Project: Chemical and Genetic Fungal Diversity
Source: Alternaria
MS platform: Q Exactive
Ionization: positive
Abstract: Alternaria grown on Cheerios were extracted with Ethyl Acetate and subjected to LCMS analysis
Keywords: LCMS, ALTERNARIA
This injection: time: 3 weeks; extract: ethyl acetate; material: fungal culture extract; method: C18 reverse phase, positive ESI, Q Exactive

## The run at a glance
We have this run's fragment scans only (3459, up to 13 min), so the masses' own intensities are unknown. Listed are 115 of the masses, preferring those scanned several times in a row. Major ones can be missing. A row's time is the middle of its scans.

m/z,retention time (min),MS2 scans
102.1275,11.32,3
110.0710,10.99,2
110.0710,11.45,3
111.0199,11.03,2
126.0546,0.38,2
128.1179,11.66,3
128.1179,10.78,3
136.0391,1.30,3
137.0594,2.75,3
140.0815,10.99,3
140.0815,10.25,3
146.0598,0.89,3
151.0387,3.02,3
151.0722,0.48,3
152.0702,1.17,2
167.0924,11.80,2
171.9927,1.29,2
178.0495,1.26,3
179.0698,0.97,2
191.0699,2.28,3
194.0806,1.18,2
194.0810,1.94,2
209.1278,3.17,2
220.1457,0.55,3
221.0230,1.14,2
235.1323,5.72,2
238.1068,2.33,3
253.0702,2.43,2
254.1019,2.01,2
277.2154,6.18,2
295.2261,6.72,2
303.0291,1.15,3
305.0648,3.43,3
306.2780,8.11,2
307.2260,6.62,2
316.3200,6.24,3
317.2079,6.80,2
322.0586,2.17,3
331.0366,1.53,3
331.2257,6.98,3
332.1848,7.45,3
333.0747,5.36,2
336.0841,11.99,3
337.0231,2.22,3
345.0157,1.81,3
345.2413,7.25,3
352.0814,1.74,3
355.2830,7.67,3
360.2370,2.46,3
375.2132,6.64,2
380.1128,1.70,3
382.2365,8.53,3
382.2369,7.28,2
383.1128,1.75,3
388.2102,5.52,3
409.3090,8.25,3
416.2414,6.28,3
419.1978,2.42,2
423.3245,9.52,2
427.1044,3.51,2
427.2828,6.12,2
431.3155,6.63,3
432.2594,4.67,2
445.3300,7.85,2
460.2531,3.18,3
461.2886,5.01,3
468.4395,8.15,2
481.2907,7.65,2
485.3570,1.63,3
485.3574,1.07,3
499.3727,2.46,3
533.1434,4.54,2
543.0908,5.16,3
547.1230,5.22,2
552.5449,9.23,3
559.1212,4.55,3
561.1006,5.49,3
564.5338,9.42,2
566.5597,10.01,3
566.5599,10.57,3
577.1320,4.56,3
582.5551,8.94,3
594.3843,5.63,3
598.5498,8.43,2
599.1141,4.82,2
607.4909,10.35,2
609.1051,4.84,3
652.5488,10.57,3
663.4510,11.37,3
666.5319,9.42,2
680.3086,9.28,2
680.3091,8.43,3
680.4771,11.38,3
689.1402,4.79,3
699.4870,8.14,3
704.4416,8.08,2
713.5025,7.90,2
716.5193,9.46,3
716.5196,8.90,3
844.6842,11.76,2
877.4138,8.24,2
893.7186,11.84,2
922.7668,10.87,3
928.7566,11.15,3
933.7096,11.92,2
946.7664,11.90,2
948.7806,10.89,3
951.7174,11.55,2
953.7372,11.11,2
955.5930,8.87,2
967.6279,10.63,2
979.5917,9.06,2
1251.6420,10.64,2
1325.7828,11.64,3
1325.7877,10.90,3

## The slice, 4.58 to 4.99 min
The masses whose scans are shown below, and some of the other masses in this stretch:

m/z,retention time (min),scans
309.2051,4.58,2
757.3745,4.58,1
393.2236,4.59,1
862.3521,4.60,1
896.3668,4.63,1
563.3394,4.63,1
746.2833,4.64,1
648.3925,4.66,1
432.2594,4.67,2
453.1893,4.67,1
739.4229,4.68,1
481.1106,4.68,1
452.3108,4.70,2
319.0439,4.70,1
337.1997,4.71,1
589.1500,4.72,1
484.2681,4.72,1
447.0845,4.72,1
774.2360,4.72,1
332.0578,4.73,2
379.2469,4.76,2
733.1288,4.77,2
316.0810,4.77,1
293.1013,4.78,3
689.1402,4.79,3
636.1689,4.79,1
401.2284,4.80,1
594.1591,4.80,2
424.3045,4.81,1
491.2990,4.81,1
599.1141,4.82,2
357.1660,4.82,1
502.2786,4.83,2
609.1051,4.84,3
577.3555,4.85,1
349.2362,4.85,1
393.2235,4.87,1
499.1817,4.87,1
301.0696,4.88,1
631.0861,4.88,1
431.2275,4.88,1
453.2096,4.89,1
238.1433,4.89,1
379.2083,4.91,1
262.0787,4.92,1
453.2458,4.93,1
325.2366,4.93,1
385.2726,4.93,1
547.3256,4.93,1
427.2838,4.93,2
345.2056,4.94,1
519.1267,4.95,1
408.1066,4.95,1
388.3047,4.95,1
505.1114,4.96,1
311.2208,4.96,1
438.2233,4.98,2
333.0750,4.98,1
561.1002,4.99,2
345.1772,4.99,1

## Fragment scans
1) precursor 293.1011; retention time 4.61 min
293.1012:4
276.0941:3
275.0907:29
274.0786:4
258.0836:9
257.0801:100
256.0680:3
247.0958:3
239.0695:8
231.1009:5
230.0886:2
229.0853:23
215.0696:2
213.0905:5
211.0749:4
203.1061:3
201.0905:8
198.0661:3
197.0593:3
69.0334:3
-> [M+H]+, C15H16O6, COc1cc(O)c2c(c1)C1=CC(O)C(O)CC1(C)OC2=O, Altenuene [level 2]. (Organoheterocyclic compounds > Benzopyrans).
Fragment ions: 293.1012 precursor; 275.0907 C15H15O5+ loss of H2O; 257.0801 C15H13O4+ loss of 2 H2O; 239.0695 C15H11O3+ loss of 3 H2O; 231.1009 C14H15O3+ loss of CH2O3; 229.0853 C14H13O3+ loss of CH2O2 + H2O; 215.0696 C13H11O3+ loss of C2H6O3; 213.0905 C14H13O2+ loss of CH4O4; 211.0749 C14H11O2+; 203.1061 C13H15O2+ loss of C2H2O4; 201.0905 C13H13O2+ loss of C2H4O4; 197.0593 C13H9O2+; 69.0334 C4H5O+

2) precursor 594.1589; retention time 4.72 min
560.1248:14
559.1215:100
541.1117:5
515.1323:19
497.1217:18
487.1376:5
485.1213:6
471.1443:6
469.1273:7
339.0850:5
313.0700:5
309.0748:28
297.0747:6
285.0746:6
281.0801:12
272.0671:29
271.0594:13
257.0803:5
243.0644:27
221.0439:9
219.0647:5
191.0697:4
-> Ion C30H28NO12+, likely [M+NH4]+ of C30H24O12; structure open. Estimated probability 0.97.
Ranked candidates for C30H24O12 [M+NH4]+: COc1cc(O)c2c(c1)C1=C(c3c(O)c(O)cc(C)c3-c3cc(OC)cc(O)c3C(=O)O)C(=O)C(O)=CC1(C)OC2=O 20%; COc1cc(O)c2c(c1)C1=CC(=O)C3(O)Oc4c(O)cc(C)c(-c5cc(OC)cc(O)c5C(=O)O)c4C3C1(C)OC2=O (in silico) 3%; none of these 77%
Fragment ions: 559.1215 C30H23O11+ loss of H2O + NH3; 541.1117 C30H21O10+ loss of 2 H2O + NH3; 515.1323 C29H23O9+ loss of CH5NO3; 497.1217 C29H21O8+; 487.1376 C28H23O8+; 485.1213 C28H21O8+; 469.1273 C28H21O7+; 339.0850 C19H15O6+; 313.0700 C17H13O6+; 309.0748 C18H13O5+; 297.0747 C17H13O5+; 285.0746 C16H13O5+; 281.0801 C17H13O4+; 272.0671 C15H12O5+•; 271.0594 C15H11O5+; 257.0803 C15H13O4+; 243.0644 C14H11O4+; 221.0439 C11H9O5+; 219.0647 C12H11O4+; 191.0697 C11H11O3+

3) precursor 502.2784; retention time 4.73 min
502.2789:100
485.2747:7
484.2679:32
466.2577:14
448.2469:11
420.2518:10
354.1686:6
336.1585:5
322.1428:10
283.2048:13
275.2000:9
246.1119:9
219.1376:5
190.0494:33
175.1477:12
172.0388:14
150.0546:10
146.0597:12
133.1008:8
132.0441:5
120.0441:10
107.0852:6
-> Composition C28H40NO7+; not identified further. Estimated probability 0.91.
Fragment ions: 502.2789 precursor; 485.2747 C28H39NO6+•; 484.2679 C28H38NO6+ loss of H2O; 466.2577 C28H36NO5+ loss of 2 H2O; 448.2469 C28H34NO4+ loss of 3 H2O; 420.2518 C27H34NO3+; 354.1686 C21H24NO4+; 283.2048 C20H27O+; 275.2000 C18H27O2+; 246.1119 C14H16NO3+; 219.1376 C14H19O2+; 190.0494 C10H8NO3+; 175.1477 C13H19+; 172.0388 C10H6NO2+; 150.0546 C8H8NO2+; 146.0597 C9H8NO+; 133.1008 C10H13+; 132.0441 C8H6NO+; 120.0441 C7H6NO+; 107.0852 C8H11+

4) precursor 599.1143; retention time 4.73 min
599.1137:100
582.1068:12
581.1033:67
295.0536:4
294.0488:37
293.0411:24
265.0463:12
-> Elutes with scan 2, and the two masses fit one molecule, C30H24O12, as [M+NH4]+ there and [M+Na]+ here. The ion is then C30H24NaO12+.
Fragment ions: 599.1137 precursor; 581.1033 C30H22NaO11+ loss of H2O; 294.0488 C15H11NaO5+•; 293.0411 C15H10NaO5+; 265.0463 C14H10NaO4+

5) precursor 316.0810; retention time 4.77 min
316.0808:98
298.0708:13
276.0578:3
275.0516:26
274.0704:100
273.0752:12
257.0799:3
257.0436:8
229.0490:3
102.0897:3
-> Tentative composition C16H14NO6+. Estimated probability 0.66.
Fragment ions: 316.0808 precursor; 298.0708 C16H12NO5+ loss of H2O; 274.0704 C14H12NO5+ loss of C2H2O; 273.0752 C15H13O5+ loss of HNCO; 257.0436 C14H9O5+ loss of C2H5NO

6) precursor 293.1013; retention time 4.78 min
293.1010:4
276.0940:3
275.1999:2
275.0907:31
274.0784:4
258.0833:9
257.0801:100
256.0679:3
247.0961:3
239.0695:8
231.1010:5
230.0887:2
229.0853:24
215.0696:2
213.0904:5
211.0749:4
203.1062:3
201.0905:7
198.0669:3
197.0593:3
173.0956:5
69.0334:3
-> [M+H]+, C15H16O6, COc1cc(O)c2c(c1)C1=CC(O)C(O)CC1(C)OC2=O, Altenuene [level 2]. Class: Organoheterocyclic compounds / Benzopyrans.
Fragment ions: 293.1010 precursor; 275.0907 C15H15O5+ loss of H2O; 257.0801 C15H13O4+ loss of 2 H2O; 239.0695 C15H11O3+ loss of 3 H2O; 231.1010 C14H15O3+ loss of CH2O3; 229.0853 C14H13O3+ loss of CH2O2 + H2O; 215.0696 C13H11O3+ loss of C2H6O3; 213.0904 C14H13O2+ loss of CH4O4; 211.0749 C14H11O2+; 203.1062 C13H15O2+ loss of C2H2O4; 201.0905 C13H13O2+ loss of C2H4O4; 197.0593 C13H9O2+; 69.0334 C4H5O+

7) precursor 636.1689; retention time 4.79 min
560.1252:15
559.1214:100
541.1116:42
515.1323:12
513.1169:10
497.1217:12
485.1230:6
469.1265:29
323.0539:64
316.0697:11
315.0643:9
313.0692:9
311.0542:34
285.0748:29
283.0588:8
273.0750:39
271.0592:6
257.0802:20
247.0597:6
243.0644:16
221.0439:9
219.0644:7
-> Tentative composition C32H30NO13+. Estimated probability 0.83.
Fragment ions: 559.1214 C30H23O11+ loss of C2H7NO2; 541.1116 C30H21O10+; 515.1323 C29H23O9+; 513.1169 C29H21O9+; 497.1217 C29H21O8+; 485.1230 C28H21O8+; 469.1265 C28H21O7+; 323.0539 C18H11O6+; 315.0643 C20H11O4+; 313.0692 C17H13O6+; 311.0542 C17H11O6+; 285.0748 C16H13O5+; 283.0588 C16H11O5+; 273.0750 C15H13O5+; 271.0592 C15H11O5+; 257.0802 C15H13O4+; 247.0597 C13H11O5+; 243.0644 C14H11O4+; 221.0439 C11H9O5+; 219.0644 C12H11O4+

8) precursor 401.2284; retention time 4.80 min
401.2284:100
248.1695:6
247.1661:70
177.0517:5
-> Ion C22H34NaO5+, likely [M+Na]+ of C22H34O5; structure open. Estimated probability 1.00. Likely class: Prenol lipids.
Ranked candidates for C22H34O5 [M+Na]+: Tricycloalternarene 7b, COC1CCC2=C(CC3C(C(C)CCC(O)C(C)(C)O)=CCC3(C)O2)C1=O 9%; Tricycloalternarene 7a, COC1CCC(=O)C2=C1OC1(C)CC=C(C(C)CCC(O)C(C)(C)O)C1C2 7%; none of these 84%
Fragment ions: 401.2284 precursor; 247.1661 C14H24NaO2+; 177.0517 C8H10NaO3+

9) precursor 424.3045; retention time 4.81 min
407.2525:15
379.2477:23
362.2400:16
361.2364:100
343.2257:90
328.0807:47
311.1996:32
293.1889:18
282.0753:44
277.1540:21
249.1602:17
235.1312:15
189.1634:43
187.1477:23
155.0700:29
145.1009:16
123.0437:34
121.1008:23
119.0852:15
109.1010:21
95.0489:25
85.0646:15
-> Ion C24H42NO5+, likely [M+NH4]+ of C24H38O5; structure open. Estimated probability 0.94. Likely class: Prenol lipids.
Fragment ions: 379.2477 C22H35O5+ loss of C2H7N; 361.2364 C22H33O4+; 343.2257 C22H31O3+; 311.1996 C21H27O2+; 293.1889 C21H25O+; 189.1634 C14H21+; 187.1477 C14H19+; 155.0700 C8H11O3+; 145.1009 C11H13+; 123.0437 C7H7O2+; 121.1008 C9H13+; 119.0852 C9H11+; 109.1010 C8H13+; 95.0489 C6H7O+; 85.0646 C5H9O+

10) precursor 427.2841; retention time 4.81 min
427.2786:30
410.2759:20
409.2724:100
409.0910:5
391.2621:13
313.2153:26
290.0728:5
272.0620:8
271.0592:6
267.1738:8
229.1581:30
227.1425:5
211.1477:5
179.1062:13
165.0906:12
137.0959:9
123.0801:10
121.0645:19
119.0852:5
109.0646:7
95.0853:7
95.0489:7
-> Composition C27H39O4+; not identified further. Estimated probability 1.00.
Fragment ions: 427.2786 precursor; 409.2724 C27H37O3+ loss of H2O; 391.2621 C27H35O2+ loss of 2 H2O; 313.2153 C21H29O2+; 267.1738 C19H23O+; 229.1581 C16H21O+; 227.1425 C16H19O+; 211.1477 C16H19+; 179.1062 C11H15O2+; 165.0906 C10H13O2+; 137.0959 C9H13O+; 123.0801 C8H11O+; 121.0645 C8H9O+; 119.0852 C9H11+; 109.0646 C7H9O+; 95.0853 C7H11+; 95.0489 C6H7O+

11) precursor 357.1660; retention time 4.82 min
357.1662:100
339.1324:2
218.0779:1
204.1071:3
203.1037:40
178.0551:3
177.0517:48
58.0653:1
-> Ion C19H26NaO5+, likely [M+Na]+ of C19H26O5; structure open. Estimated probability 0.92.
Fragment ions: 357.1662 precursor; 203.1037 C11H16NaO2+; 177.0517 C8H10NaO3+

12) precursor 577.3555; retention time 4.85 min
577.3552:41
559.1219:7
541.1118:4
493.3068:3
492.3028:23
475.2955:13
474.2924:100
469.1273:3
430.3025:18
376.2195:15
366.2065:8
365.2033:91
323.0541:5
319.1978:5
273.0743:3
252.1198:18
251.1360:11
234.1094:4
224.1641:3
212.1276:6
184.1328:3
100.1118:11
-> Ion C28H50N4NaO7+, likely [M+Na]+ of C28H50N4O7; structure open. Estimated probability 0.94.
Fragment ions: 577.3552 precursor; 492.3028 C24H43N3NaO6+ loss of C4H7NO; 474.2924 C24H41N3NaO5+; 430.3025 C23H41N3NaO3+; 376.2195 C18H31N3NaO4+; 252.1198 C11H19NNaO4+; 251.1360 C11H20N2NaO3+; 212.1276 C11H18NO3+; 100.1118 C6H14N+

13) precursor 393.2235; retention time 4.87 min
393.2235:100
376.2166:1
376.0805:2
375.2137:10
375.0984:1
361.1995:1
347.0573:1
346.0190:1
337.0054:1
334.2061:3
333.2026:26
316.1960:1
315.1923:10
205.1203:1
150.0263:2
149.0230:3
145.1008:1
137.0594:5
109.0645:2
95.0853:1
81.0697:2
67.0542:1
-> Ion C20H34NaO6+, likely [M+Na]+ of C20H34O6; structure open. Estimated probability 0.96.
Fragment ions: 393.2235 precursor; 375.2137 C20H32NaO5+ loss of H2O; 333.2026 C18H30NaO4+ loss of C2H4O2; 315.1923 C18H28NaO3+ loss of C2H6O3; 149.0230 C8H5O3+; 137.0594 C8H9O2+; 109.0645 C7H9O+; 81.0697 C6H9+

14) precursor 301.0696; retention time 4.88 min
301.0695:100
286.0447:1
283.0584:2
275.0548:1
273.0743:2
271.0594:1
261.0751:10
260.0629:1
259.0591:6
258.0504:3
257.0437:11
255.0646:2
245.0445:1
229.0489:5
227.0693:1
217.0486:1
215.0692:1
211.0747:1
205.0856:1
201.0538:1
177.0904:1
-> Composition C16H13O6+; not identified further. Estimated probability 1.00.
Fragment ions: 301.0695 precursor; 283.0584 C16H11O5+ loss of H2O; 275.0548 C14H11O6+ loss of C2H2; 273.0743 C15H13O5+ loss of CO; 271.0594 C15H11O5+ loss of CH2O; 259.0591 C14H11O5+ loss of C2H2O; 257.0437 C14H9O5+ loss of C2H4O; 255.0646 C15H11O4+ loss of CH2O2; 245.0445 C13H9O5+ loss of C3H4O; 229.0489 C13H9O4+ loss of C3H4O2; 227.0693 C14H11O3+ loss of C2H2O3; 217.0486 C12H9O4+ loss of C4H4O2; 215.0692 C13H11O3+ loss of C3H2O3; 211.0747 C14H11O2+ loss of C2H2O4; 201.0538 C12H9O3+

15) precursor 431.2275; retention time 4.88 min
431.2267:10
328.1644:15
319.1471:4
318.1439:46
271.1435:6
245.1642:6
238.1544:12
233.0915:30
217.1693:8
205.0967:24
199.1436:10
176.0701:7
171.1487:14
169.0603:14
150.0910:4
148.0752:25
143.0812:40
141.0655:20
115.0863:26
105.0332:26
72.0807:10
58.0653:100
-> Ion C22H31N4O5+, likely [M+H]+ of C22H30N4O5; structure open. Estimated probability 0.98.
Fragment ions: 431.2267 precursor; 328.1644 C18H22N3O3+; 318.1439 C16H20N3O4+; 271.1435 C16H19N2O2+; 245.1642 C15H21N2O+; 238.1544 C12H20N3O2+; 233.0915 C12H13N2O3+; 217.1693 C14H21N2+; 205.0967 C11H13N2O2+; 199.1436 C10H19N2O2+; 176.0701 C10H10NO2+; 171.1487 C9H19N2O+; 169.0603 C7H9N2O3+; 148.0752 C9H10NO+; 143.0812 C6H11N2O2+; 141.0655 C6H9N2O2+; 115.0863 C5H11N2O+; 105.0332 C7H5O+; 72.0807 C4H10N+; 58.0653 C3H8N+

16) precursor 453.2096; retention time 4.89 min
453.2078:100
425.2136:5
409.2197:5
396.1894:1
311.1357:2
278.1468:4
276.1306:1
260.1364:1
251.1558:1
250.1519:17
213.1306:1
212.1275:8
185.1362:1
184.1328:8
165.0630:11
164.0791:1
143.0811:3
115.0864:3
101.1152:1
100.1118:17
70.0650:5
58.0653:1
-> Elutes with scan 15, and the two masses fit one molecule, C22H30N4O5, as [M+H]+ there and [M+Na]+ here. The ion is then C22H30N4NaO5+.
Fragment ions: 453.2078 precursor; 425.2136 C21H30N4NaO4+ loss of CO; 409.2197 C21H30N4NaO3+ loss of CO2; 396.1894 C20H27N3NaO4+ loss of C2H3NO; 311.1357 C16H20N2NaO3+; 278.1468 C12H21N3NaO3+; 276.1306 C12H19N3NaO3+; 260.1364 C12H19N3NaO2+; 250.1519 C11H21N3NaO2+; 212.1275 C11H18NO3+; 184.1328 C10H18NO2+; 165.0630 C6H10N2NaO2+; 164.0791 C6H11N3NaO+; 143.0811 C6H11N2O2+; 115.0864 C5H11N2O+; 100.1118 C6H14N+; 70.0650 C4H8N+; 58.0653 C3H8N+

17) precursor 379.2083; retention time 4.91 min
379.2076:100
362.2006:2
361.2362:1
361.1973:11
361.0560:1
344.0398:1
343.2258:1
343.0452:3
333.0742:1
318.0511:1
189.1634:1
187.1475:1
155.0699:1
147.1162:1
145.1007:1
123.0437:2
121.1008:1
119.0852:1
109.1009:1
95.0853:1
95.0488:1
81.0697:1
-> Tentative composition C19H32NaO6+. Estimated probability 0.79.
Fragment ions: 379.2076 precursor; 361.1973 C19H30NaO5+ loss of H2O; 189.1634 C14H21+; 187.1475 C14H19+; 155.0699 C8H11O3+; 147.1162 C11H15+; 145.1007 C11H13+; 123.0437 C7H7O2+; 121.1008 C9H13+; 119.0852 C9H11+; 109.1009 C8H13+; 95.0853 C7H11+; 95.0488 C6H7O+; 81.0697 C6H9+

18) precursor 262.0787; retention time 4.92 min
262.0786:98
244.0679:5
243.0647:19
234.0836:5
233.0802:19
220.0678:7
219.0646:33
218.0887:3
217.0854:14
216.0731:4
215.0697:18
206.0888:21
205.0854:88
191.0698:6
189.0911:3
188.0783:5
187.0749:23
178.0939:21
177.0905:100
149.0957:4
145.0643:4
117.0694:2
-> Tentative composition C14H13O5+. The selected precursor is its M+1 isotope peak. Estimated probability 0.81.

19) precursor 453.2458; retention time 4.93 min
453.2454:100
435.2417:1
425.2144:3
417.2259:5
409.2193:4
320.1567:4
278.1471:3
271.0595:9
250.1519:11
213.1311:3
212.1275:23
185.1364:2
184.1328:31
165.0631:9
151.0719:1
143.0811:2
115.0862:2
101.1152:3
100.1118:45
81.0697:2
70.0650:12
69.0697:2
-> Mass differences fit 2 H2O to 417.2259. Low-mass fragments fit 100.1118 C6H14N+, 70.0650 C4H8N+. No formula scored well. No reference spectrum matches.

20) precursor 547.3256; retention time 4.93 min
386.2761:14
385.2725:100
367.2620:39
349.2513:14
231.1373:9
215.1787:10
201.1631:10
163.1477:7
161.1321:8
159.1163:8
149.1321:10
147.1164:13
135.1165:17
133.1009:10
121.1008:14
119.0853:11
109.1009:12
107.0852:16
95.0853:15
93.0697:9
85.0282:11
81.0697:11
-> Ion C31H47O8+, likely [M+H]+ of C31H46O8; structure open. Estimated probability 0.85.
Fragment ions: 385.2725 C25H37O3+; 367.2620 C25H35O2+; 349.2513 C25H33O+; 231.1373 C15H19O2+; 215.1787 C16H23+; 201.1631 C15H21+; 163.1477 C12H19+; 161.1321 C12H17+; 159.1163 C12H15+; 149.1321 C11H17+; 147.1164 C11H15+; 135.1165 C10H15+; 133.1009 C10H13+; 121.1008 C9H13+; 119.0853 C9H11+; 109.1009 C8H13+; 107.0852 C8H11+; 95.0853 C7H11+; 93.0697 C7H9+; 85.0282 C4H5O2+; 81.0697 C6H9+

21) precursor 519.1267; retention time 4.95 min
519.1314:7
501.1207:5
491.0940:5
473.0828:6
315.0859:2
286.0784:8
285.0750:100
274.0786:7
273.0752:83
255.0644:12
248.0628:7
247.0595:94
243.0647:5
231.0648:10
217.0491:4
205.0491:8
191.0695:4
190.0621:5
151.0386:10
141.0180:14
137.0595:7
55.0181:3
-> Ion C28H23O10+, likely [M+H]+ of C28H22O10; structure open. Estimated probability 0.78.
Fragment ions: 519.1314 precursor; 285.0750 C16H13O5+; 273.0752 C15H13O5+; 255.0644 C15H11O4+; 247.0595 C13H11O5+; 243.0647 C14H11O4+; 231.0648 C13H11O4+; 217.0491 C12H9O4+; 205.0491 C11H9O4+; 151.0386 C8H7O3+; 141.0180 C6H5O4+; 137.0595 C8H9O2+

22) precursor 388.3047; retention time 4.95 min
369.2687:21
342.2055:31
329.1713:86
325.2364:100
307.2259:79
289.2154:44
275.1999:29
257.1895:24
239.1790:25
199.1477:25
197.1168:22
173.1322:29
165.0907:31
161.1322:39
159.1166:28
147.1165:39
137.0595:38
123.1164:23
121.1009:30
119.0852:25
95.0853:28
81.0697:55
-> Low-mass fragments fit 173.1322 C13H17+, 165.0907 C10H13O2+, 161.1322 C12H17+, 159.1166 C12H15+, 147.1165 C11H15+, 137.0595 C8H9O2+, 123.1164 C9H15+, 121.1009 C9H13+, 119.0852 C9H11+, 95.0853 C7H11+, 81.0697 C6H9+. No formula scored well. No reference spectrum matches.

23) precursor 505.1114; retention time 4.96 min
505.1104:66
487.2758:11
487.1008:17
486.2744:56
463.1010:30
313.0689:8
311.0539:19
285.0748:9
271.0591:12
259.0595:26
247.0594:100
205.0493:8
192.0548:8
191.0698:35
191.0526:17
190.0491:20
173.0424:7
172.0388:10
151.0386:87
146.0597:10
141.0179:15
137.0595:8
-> Tentative composition C27H21O10+. Estimated probability 0.63.
Fragment ions: 505.1104 precursor; 487.1008 C27H19O9+ loss of H2O; 463.1010 C25H19O9+ loss of C2H2O; 313.0689 C17H13O6+; 311.0539 C17H11O6+; 285.0748 C16H13O5+; 271.0591 C15H11O5+; 259.0595 C14H11O5+; 247.0594 C13H11O5+; 205.0493 C11H9O4+; 191.0698 C11H11O3+; 151.0386 C8H7O3+; 141.0179 C6H5O4+; 137.0595 C8H9O2+

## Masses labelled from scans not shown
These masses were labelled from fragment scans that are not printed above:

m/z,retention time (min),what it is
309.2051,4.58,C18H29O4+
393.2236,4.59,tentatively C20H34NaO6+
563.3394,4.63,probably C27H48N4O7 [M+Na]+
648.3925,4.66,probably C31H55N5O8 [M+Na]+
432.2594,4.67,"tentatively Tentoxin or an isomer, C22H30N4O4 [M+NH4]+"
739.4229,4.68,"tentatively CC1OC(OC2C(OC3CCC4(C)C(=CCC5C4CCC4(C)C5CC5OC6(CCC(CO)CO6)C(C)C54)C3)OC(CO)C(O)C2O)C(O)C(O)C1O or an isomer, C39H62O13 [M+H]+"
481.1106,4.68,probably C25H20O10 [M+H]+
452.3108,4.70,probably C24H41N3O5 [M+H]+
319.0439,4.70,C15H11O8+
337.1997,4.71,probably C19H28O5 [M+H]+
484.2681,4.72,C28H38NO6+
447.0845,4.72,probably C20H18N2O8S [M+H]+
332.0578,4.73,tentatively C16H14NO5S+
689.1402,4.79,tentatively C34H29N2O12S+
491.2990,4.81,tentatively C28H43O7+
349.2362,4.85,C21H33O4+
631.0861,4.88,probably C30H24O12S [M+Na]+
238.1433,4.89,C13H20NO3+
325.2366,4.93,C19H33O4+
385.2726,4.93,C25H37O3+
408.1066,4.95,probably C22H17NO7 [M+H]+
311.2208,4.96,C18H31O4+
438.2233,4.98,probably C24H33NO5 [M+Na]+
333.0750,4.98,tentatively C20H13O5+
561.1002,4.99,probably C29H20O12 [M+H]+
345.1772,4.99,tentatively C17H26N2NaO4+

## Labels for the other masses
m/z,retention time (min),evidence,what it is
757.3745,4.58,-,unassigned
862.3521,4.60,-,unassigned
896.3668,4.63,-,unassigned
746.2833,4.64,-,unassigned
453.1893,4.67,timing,probably [M+K]+ of the molecule that gives 432.2594 (tentatively Tentoxin or an isomer)
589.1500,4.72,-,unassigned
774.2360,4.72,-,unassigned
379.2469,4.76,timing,probably [M+H]+ of the molecule that gives 401.2284 (C22H34O5)
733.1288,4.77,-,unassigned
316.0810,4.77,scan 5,tentatively C16H14NO6+
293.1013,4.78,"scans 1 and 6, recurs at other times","putatively Altenuene, C15H16O6 [M+H]+ (perhaps background, or a peak's tail)"
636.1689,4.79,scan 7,tentatively C32H30NO13+
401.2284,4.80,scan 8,probably C22H34O5 [M+Na]+
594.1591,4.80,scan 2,probably C30H24O12 [M+NH4]+
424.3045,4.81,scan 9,probably C24H38O5 [M+NH4]+
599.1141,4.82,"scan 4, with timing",probably [M+Na]+ of the molecule that gives 594.1591 (C30H24O12)
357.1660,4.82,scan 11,probably C19H26O5 [M+Na]+
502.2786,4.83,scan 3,C28H40NO7+
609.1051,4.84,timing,probably [M+H]+ of the molecule that gives 631.0861 (C30H24O12S)
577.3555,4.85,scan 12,probably C28H50N4O7 [M+Na]+
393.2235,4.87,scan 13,probably C20H34O6 [M+Na]+
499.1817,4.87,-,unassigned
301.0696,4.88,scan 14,C16H13O6+
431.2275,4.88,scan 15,probably C22H30N4O5 [M+H]+
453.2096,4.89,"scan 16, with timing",probably [M+Na]+ of the molecule that gives 431.2275 (C22H30N4O5)
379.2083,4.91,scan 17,tentatively C19H32NaO6+
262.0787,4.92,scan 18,perhaps an isotope peak of C14H13O5+
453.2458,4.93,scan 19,unassigned
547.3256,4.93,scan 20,probably C31H46O8 [M+H]+
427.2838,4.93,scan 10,C27H39O4+
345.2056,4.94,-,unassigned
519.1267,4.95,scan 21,probably C28H22O10 [M+H]+
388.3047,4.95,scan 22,unassigned
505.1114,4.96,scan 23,tentatively C27H21O10+

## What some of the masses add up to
- At 4.67 min, 2 masses probably come from one molecule, tentatively Tentoxin or an isomer (C22H30N4O4): 432.2594 [M+NH4]+ and 453.1893 [M+K]+.
- At 4.80 min, 2 masses probably come from one molecule, C22H34O5: 401.2284 [M+Na]+ and 379.2469 [M+H]+.
- At 4.80 min, 2 masses probably come from one molecule, C30H24O12: 594.1591 [M+NH4]+ and 599.1141 [M+Na]+.
- At 4.88 min, 2 masses probably come from one molecule, C30H24O12S: 631.0861 [M+Na]+ and 609.1051 [M+H]+.
- At 4.88 min, 2 masses probably come from one molecule, C22H30N4O5: 431.2275 [M+H]+ and 453.2096 [M+Na]+.